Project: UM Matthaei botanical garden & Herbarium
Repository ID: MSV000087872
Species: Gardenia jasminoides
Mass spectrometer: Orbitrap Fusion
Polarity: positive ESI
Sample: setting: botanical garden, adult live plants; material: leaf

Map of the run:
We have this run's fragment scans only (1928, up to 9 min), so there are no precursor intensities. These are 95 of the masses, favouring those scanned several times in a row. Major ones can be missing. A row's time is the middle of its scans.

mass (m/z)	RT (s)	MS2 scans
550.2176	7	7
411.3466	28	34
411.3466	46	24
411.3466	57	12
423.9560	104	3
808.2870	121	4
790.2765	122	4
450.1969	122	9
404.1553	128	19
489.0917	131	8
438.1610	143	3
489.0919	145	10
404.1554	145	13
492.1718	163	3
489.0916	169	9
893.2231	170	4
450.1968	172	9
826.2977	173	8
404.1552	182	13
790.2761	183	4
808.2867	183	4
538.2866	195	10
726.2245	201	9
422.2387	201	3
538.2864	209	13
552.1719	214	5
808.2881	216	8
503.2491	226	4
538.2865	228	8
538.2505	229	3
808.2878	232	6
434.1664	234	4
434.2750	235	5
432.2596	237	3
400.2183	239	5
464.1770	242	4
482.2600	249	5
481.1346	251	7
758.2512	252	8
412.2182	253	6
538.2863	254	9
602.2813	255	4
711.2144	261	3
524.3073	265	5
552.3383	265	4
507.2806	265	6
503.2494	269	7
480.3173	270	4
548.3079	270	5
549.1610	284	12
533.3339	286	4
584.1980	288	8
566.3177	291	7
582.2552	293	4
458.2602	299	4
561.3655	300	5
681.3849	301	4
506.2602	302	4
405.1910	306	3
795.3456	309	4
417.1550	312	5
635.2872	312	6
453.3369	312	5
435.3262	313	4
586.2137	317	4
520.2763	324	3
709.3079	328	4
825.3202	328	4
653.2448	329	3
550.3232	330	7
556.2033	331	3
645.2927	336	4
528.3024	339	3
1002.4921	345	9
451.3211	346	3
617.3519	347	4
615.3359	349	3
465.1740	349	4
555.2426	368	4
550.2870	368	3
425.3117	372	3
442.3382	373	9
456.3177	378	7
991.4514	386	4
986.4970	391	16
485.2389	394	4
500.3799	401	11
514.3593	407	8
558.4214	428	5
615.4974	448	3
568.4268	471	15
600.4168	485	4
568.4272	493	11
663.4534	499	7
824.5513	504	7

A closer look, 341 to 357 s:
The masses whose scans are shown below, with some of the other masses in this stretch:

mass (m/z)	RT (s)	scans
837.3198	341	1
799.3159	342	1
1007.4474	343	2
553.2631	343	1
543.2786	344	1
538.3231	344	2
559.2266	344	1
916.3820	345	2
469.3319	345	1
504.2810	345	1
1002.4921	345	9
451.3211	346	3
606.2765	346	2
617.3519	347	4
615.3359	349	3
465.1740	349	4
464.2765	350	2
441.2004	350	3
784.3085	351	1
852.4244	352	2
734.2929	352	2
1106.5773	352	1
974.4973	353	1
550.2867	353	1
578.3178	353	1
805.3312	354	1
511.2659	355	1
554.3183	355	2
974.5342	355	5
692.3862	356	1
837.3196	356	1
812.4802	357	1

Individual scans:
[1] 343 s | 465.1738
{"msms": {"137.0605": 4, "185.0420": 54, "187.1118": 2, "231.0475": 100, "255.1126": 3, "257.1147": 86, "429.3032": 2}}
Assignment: Ion formula probably C21H30NaO10+. Confidence 0.71.
Assigned peaks:
  185.0420 = C6H10NaO5+
  231.0475 = C7H12NaO7+
  257.1147 = C14H18NaO3+

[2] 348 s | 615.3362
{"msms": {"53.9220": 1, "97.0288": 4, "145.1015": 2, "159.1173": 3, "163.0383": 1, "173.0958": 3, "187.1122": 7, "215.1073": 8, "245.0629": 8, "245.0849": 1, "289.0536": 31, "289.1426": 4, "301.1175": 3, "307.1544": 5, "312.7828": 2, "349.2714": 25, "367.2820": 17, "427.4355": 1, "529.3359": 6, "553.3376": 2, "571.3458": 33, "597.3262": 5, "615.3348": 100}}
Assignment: Likely formula C29H52O12 ([M+Na]+, ion C29H52NaO12+). Confidence 0.89.
Assigned peaks:
  97.0288 = C5H5O2+
  145.1015 = C11H13+
  159.1173 = C12H15+
  163.0383 = C9H7O3+
  173.0958 = C12H13O+
  187.1122 = C13H15O+
  215.1073 = C14H15O2+
  245.0629 = C8H14NaO7+
  289.0536 = C9H14NaO9+
  289.1426 = C17H21O4+
  307.1544 = C17H23O5+
  349.2714 = C20H38NaO3+
  367.2820 = C20H40NaO4+
  529.3359 = C26H50NaO9+
  571.3458 = C28H52NaO10+
  597.3262 = C29H50NaO11+
  615.3348 = C29H52NaO12+ (precursor)

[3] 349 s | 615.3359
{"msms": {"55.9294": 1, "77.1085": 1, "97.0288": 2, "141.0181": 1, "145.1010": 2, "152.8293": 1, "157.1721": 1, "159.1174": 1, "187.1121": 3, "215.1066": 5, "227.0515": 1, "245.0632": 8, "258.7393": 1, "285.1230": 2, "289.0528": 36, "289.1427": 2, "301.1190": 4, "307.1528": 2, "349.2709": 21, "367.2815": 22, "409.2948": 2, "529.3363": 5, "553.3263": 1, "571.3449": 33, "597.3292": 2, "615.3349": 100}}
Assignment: Likely formula C29H52O12 ([M+Na]+, ion C29H52NaO12+). Confidence 0.90.
Assigned peaks:
  97.0288 = C5H5O2+
  145.1010 = C11H13+
  187.1121 = C13H15O+
  215.1066 = C14H15O2+
  245.0632 = C8H14NaO7+
  289.0528 = C9H14NaO9+
  289.1427 = C17H21O4+
  349.2709 = C20H38NaO3+
  367.2815 = C20H40NaO4+
  409.2948 = C24H41O5+
  571.3449 = C28H52NaO10+
  615.3349 = C29H52NaO12+ (precursor)

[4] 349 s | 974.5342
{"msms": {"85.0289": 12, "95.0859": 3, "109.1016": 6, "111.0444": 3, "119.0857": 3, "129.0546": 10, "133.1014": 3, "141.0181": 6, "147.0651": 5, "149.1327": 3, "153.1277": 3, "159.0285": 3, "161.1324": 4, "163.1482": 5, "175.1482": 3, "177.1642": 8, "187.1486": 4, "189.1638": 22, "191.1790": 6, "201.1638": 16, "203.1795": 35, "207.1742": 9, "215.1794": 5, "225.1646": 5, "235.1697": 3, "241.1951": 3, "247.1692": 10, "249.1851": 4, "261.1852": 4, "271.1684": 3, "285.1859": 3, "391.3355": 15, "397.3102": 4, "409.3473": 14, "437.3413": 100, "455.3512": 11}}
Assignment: Likely formula C48H76O19 ([M+NH4]+, ion C48H80NO19+). Confidence 0.96. Likely class: Prenol lipids.
Assigned peaks:
  85.0289 = C4H5O2+
  109.1016 = C8H13+
  129.0546 = C6H9O3+
  141.0181 = C6H5O4+
  147.0651 = C6H11O4+
  161.1324 = C12H17+
  163.1482 = C12H19+
  177.1642 = C13H21+
  187.1486 = C14H19+
  189.1638 = C14H21+
  191.1790 = C14H23+
  201.1638 = C15H21+
  203.1795 = C15H23+
  207.1742 = C14H23O+
  215.1794 = C16H23+
  225.1646 = C17H21+
  247.1692 = C16H23O2+
  249.1851 = C16H25O2+
  391.3355 = C29H43+
  409.3473 = C29H45O+
  437.3413 = C30H45O2+
  455.3512 = C30H47O3+
Possible structures for C48H76O19 [M+NH4]+ (probability):
  CC1OC(OC2C(O)C(OC3C(O)CC4(C)C(CCC5(C)C4CC=C4C6CC(C)(C)CCC6(C(=O)OC6OC(CO)C(O)C(O)C6O)CCC45C)C3(C)C)OC(C(=O)O)C2O)C(O)C(O)C1O 0.13
  something else 0.87

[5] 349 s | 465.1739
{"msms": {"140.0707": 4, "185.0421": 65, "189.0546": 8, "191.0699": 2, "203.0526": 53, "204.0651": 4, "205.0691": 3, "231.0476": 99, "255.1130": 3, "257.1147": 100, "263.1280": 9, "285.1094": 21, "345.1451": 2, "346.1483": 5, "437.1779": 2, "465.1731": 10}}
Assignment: Ion formula probably C21H30NaO10+. Confidence 0.71.
Assigned peaks:
  185.0421 = C6H10NaO5+
  189.0546 = C11H9O3+
  203.0526 = C6H12NaO6+
  231.0476 = C7H12NaO7+
  257.1147 = C14H18NaO3+
  263.1280 = C15H19O4+
  285.1094 = C15H18NaO4+
  465.1731 = C21H30NaO10+ (precursor)

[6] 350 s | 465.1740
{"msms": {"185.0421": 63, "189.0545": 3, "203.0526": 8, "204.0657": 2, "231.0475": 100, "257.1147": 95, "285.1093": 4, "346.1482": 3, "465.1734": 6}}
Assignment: Ion formula probably C21H30NaO10+. Confidence 0.71.
Assigned peaks:
  185.0421 = C6H10NaO5+
  203.0526 = C6H12NaO6+
  231.0475 = C7H12NaO7+
  257.1147 = C14H18NaO3+
  465.1734 = C21H30NaO10+ (precursor)

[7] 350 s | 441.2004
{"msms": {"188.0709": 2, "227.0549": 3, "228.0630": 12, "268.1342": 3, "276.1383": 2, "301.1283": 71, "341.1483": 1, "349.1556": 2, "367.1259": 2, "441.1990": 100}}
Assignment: Tentative formulas, best first: C22H30N2NaO6+, score 0.24. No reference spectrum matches.

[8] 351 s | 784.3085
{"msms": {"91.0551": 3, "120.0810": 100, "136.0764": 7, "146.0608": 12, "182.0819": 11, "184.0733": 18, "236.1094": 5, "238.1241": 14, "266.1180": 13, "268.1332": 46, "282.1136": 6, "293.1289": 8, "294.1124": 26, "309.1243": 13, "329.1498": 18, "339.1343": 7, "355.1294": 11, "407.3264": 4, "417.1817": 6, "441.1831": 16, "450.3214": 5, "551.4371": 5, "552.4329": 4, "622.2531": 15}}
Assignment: Neutral losses: C6H10O5 to 622.2531. Small ions: 120.0810 C8H10N+. No formula scored well. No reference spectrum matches.

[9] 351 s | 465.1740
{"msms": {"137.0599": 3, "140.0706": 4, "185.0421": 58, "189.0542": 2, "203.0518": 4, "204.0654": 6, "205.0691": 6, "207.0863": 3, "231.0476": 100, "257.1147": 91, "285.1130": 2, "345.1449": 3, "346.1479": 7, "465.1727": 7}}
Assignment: Ion formula probably C21H30NaO10+. Confidence 0.71.
Assigned peaks:
  185.0421 = C6H10NaO5+
  203.0518 = C6H12NaO6+
  205.0691 = C6H14NaO6+
  231.0476 = C7H12NaO7+
  257.1147 = C14H18NaO3+
  465.1727 = C21H30NaO10+ (precursor)

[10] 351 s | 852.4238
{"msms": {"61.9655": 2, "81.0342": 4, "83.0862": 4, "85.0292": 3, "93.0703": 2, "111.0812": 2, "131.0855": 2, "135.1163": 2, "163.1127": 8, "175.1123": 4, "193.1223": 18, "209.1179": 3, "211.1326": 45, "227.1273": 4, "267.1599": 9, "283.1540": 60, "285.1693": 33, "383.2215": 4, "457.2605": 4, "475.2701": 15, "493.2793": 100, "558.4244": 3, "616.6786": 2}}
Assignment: Likely formula C39H62O19 ([M+NH4]+, ion C39H66NO19+). Confidence 0.71.
Assigned peaks:
  163.1127 = C11H15O+
  175.1123 = C12H15O+
  193.1223 = C12H17O2+
  211.1326 = C12H19O3+
  227.1273 = C12H19O4+
  267.1599 = C15H23O4+
  283.1540 = C15H23O5+
  285.1693 = C15H25O5+
  475.2701 = C27H39O7+
  493.2793 = C27H41O8+

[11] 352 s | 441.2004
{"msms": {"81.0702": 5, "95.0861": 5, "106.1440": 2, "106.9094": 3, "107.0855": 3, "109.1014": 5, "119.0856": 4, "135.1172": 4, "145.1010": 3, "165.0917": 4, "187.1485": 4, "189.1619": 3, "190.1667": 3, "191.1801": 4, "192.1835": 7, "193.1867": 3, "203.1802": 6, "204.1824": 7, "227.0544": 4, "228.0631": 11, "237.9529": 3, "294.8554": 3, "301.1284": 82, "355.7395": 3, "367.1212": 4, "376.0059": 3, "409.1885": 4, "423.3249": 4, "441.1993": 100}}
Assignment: Small ions: 109.1014 C8H13+, 95.0861 C7H11+, 81.0702 C6H9+. No formula scored well. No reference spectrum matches.

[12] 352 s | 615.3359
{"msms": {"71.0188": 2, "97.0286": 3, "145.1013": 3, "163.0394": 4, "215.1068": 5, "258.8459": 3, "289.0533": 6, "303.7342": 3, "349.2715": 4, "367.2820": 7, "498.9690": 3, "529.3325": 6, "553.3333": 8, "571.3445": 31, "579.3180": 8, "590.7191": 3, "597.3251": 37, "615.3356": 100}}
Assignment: Likely formula C29H52O12 ([M+Na]+, ion C29H52NaO12+). Confidence 0.84.
Assigned peaks:
  97.0286 = C5H5O2+
  145.1013 = C11H13+
  163.0394 = C9H7O3+
  215.1068 = C14H15O2+
  289.0533 = C9H14NaO9+
  349.2715 = C20H38NaO3+
  367.2820 = C20H40NaO4+
  553.3333 = C28H50NaO9+
  571.3445 = C28H52NaO10+
  597.3251 = C29H50NaO11+
  615.3356 = C29H52NaO12+ (precursor)

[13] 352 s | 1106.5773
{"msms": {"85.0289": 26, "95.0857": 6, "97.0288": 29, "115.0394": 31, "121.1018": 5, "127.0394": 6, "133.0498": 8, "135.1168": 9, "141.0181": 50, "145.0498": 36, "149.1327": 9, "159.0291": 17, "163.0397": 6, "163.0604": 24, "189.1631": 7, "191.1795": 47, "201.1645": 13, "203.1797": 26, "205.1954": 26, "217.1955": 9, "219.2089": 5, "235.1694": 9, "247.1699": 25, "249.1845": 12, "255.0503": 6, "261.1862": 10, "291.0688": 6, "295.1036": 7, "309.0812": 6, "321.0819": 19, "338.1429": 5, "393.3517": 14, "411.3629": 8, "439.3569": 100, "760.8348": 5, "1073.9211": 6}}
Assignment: Likely formula C53H84O23 ([M+NH4]+, ion C53H88NO23+). Confidence 0.94.
Assigned peaks:
  85.0289 = C4H5O2+
  95.0857 = C7H11+
  97.0288 = C5H5O2+
  115.0394 = C5H7O3+
  121.1018 = C9H13+
  127.0394 = C6H7O3+
  133.0498 = C5H9O4+
  135.1168 = C10H15+
  141.0181 = C6H5O4+
  145.0498 = C6H9O4+
  149.1327 = C11H17+
  159.0291 = C6H7O5+
  163.0397 = C9H7O3+
  163.0604 = C6H11O5+
  189.1631 = C14H21+
  191.1795 = C14H23+
  201.1645 = C15H21+
  203.1797 = C15H23+
  205.1954 = C15H25+
  217.1955 = C16H25+
  235.1694 = C15H23O2+
  247.1699 = C16H23O2+
  249.1845 = C16H25O2+
  255.0503 = C11H11O7+
  309.0812 = C11H17O10+
  321.0819 = C12H17O10+
  393.3517 = C29H45+
  411.3629 = C29H47O+
  439.3569 = C30H47O2+
Possible structures for C53H84O23 [M+NH4]+ (probability):
  CC1(C)CCC2(C(=O)OC3OC(CO)C(O)C(O)C3O)CCC3(C)C(=CCC4C5(C)CCC(OC6OC(C(=O)O)C(O)C(OC7OC(CO)C(O)C(O)C7O)C6OC6OC(CO)C(O)C6O)C(C)(C)C5CCC43C)C2C1 0.07
  Kalopanax-Saponin F, CC1(C)CCC2(C(=O)OC3OC(CO)C(O)C(O)C3O)CCC3(C)C(=CCC4C5(C)CCC(OC6OC(C(=O)O)C(O)C(OC7OC(CO)C(O)C(O)C7O)C6OC6OCC(O)C(O)C6O)C(C)(C)C5CCC43C)C2C1 0.05
  Tarasaponin IV, CC1(C)CCC2(C(=O)OC3OC(CO)C(O)C(O)C3O)CCC3(C)C(=CCC4C5(C)CCC(OC6OC(C(=O)O)C(OC7OC(CO)C(O)C7O)C(O)C6OC6OC(CO)C(O)C(O)C6O)C(C)(C)C5CCC43C)C2C1 0.04
  something else 0.84

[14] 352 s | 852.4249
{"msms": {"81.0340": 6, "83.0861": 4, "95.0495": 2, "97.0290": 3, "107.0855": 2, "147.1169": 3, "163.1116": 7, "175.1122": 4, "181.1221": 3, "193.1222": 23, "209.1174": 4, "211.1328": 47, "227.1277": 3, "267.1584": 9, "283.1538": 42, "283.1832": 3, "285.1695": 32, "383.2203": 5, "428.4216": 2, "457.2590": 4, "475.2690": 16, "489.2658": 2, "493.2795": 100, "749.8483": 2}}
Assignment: Likely formula C39H62O19 ([M+NH4]+, ion C39H66NO19+). Confidence 0.70.
Assigned peaks:
  81.0340 = C5H5O+
  163.1116 = C11H15O+
  193.1222 = C12H17O2+
  211.1328 = C12H19O3+
  267.1584 = C15H23O4+
  283.1538 = C15H23O5+
  285.1695 = C15H25O5+
  475.2690 = C27H39O7+
  493.2795 = C27H41O8+

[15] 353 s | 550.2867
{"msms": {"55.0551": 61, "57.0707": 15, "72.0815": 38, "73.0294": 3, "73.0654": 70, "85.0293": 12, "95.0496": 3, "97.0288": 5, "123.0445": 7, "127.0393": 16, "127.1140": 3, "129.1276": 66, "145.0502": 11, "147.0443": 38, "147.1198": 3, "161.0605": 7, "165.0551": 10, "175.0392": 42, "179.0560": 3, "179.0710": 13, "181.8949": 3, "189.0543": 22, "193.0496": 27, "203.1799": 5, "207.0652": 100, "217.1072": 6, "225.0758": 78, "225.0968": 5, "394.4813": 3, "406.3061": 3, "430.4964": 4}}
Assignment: The ion is C25H44NO12+. Confidence 0.95. Likely class: Prenol lipids.
Assigned peaks:
  55.0551 = C4H7+
  57.0707 = C4H9+
  73.0654 = C4H9O+
  85.0293 = C4H5O2+
  97.0288 = C5H5O2+
  123.0445 = C7H7O2+
  127.0393 = C6H7O3+
  129.1276 = C8H17O+
  145.0502 = C6H9O4+
  147.0443 = C9H7O2+
  161.0605 = C10H9O2+
  165.0551 = C9H9O3+
  175.0392 = C10H7O3+
  179.0710 = C10H11O3+
  189.0543 = C11H9O3+
  193.0496 = C10H9O4+
  203.1799 = C15H23+
  207.0652 = C11H11O4+
  217.1072 = C10H17O5+
  225.0758 = C11H13O5+
  225.0968 = C8H17O7+

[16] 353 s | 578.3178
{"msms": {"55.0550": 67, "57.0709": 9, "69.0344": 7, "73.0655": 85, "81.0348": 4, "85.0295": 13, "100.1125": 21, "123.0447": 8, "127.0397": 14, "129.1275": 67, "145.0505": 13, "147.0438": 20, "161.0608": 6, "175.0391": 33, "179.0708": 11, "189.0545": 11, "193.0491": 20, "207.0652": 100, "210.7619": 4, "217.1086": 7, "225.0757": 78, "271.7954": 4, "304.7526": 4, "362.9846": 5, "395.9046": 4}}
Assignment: Ion formula probably C27H48NO12+. A better scan would help confirm this. Confidence 0.80.
Assigned peaks:
  55.0550 = C4H7+
  57.0709 = C4H9+
  69.0344 = C4H5O+
  73.0655 = C4H9O+
  123.0447 = C7H7O2+
  127.0397 = C6H7O3+
  129.1275 = C8H17O+
  145.0505 = C6H9O4+
  147.0438 = C9H7O2+
  175.0391 = C10H7O3+
  179.0708 = C10H11O3+
  189.0545 = C11H9O3+
  193.0491 = C10H9O4+
  207.0652 = C11H11O4+
  225.0757 = C11H13O5+

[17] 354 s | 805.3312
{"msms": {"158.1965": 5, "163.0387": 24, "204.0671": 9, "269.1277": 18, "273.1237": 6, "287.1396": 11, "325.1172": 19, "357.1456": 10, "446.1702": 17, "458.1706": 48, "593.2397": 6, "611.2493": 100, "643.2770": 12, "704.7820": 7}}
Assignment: Likely Ep-PxB-5, C=CC1=C(C)C(=Cc2[nH]c(C3c4[nH]c(Cc5[nH]c(C=O)c(C)c5CCOC5OC(CO)C(O)C(O)C5O)c(C)c4C(=O)C3C(=O)OC)c(CCC(=O)O)c2C)NC1=O or a close isomer (C41H48N4O13, [M+H]+). Confidence 0.77. Likely class: Tetrapyrroles and derivatives.
Assigned peaks:
  163.0387 = C9H7O3+
  269.1277 = C16H17N2O2+
  273.1237 = C15H17N2O3+
  287.1396 = C16H19N2O3+
  325.1172 = C18H17N2O4+
  357.1456 = C19H21N2O5+
  446.1702 = C25H24N3O5+
  458.1706 = C26H24N3O5+
  643.2770 = C35H39N4O8+

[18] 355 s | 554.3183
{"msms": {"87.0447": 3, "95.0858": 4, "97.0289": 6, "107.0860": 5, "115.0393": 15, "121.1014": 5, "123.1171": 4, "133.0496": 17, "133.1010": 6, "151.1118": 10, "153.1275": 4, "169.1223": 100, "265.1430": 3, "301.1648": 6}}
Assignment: Likely formula C25H44O12 ([M+NH4]+, ion C25H48NO12+). Confidence 0.95.
Assigned peaks:
  97.0289 = C5H5O2+
  107.0860 = C8H11+
  115.0393 = C5H7O3+
  121.1014 = C9H13+
  133.0496 = C5H9O4+
  133.1010 = C10H13+
  151.1118 = C10H15O+
  153.1275 = C10H17O+
  169.1223 = C10H17O2+
  301.1648 = C15H25O6+

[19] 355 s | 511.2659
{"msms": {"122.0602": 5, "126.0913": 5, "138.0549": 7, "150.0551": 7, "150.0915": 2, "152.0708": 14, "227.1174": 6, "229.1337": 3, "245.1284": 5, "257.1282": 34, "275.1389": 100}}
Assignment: Tentative formulas, best first: C25H39N2O9+, score 0.73; C26H43N2O4S2+, score 0.10. Assuming C25H39N2O9+: assigned ions: 275.1389 C15H19N2O3+, 257.1282 C15H17N2O2+, 245.1284 C14H17N2O2+, 227.1174 C14H15N2O+, 152.0708 C8H10NO2+, 150.0551 C8H8NO2+, 138.0549 C7H8NO2+, 126.0913 C7H12NO+, 122.0602 C7H8NO+. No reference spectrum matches.

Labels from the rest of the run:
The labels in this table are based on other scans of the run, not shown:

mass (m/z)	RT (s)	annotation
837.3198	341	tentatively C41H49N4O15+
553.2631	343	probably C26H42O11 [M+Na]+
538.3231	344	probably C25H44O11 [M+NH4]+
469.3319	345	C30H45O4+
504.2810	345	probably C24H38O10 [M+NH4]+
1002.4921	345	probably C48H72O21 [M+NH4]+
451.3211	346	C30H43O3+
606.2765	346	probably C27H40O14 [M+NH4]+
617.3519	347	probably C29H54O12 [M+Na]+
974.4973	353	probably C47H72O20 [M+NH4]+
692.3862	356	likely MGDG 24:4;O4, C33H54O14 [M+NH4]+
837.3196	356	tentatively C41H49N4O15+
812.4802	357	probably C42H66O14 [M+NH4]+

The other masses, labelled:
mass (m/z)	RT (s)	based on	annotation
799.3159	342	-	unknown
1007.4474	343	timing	probably [M+Na]+ of the molecule that gives 1002.4921 (C48H72O21)
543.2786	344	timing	probably [M+Na]+ of the molecule that gives 538.3231 (C25H44O11)
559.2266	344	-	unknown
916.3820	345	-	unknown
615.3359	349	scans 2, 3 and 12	probably C29H52O12 [M+Na]+
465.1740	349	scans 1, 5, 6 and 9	tentatively C21H30NaO10+
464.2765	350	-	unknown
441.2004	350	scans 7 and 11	unknown
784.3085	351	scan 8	unknown
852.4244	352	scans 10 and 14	probably C39H62O19 [M+NH4]+
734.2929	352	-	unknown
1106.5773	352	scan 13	probably C53H84O23 [M+NH4]+
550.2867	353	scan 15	C25H44NO12+
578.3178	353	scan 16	tentatively C27H48NO12+
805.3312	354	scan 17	likely Ep-PxB-5 or an isomer, C41H48N4O13 [M+H]+
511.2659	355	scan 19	unknown
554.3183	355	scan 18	probably C25H44O12 [M+NH4]+
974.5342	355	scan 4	probably C48H76O19 [M+NH4]+

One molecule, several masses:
- At 344 s, 2 masses probably come from one molecule, C25H44O11: 538.3231 [M+NH4]+ and 543.2786 [M+Na]+.
- At 345 s, 2 masses probably come from one molecule, C48H72O21: 1002.4921 [M+NH4]+ and 1007.4474 [M+Na]+.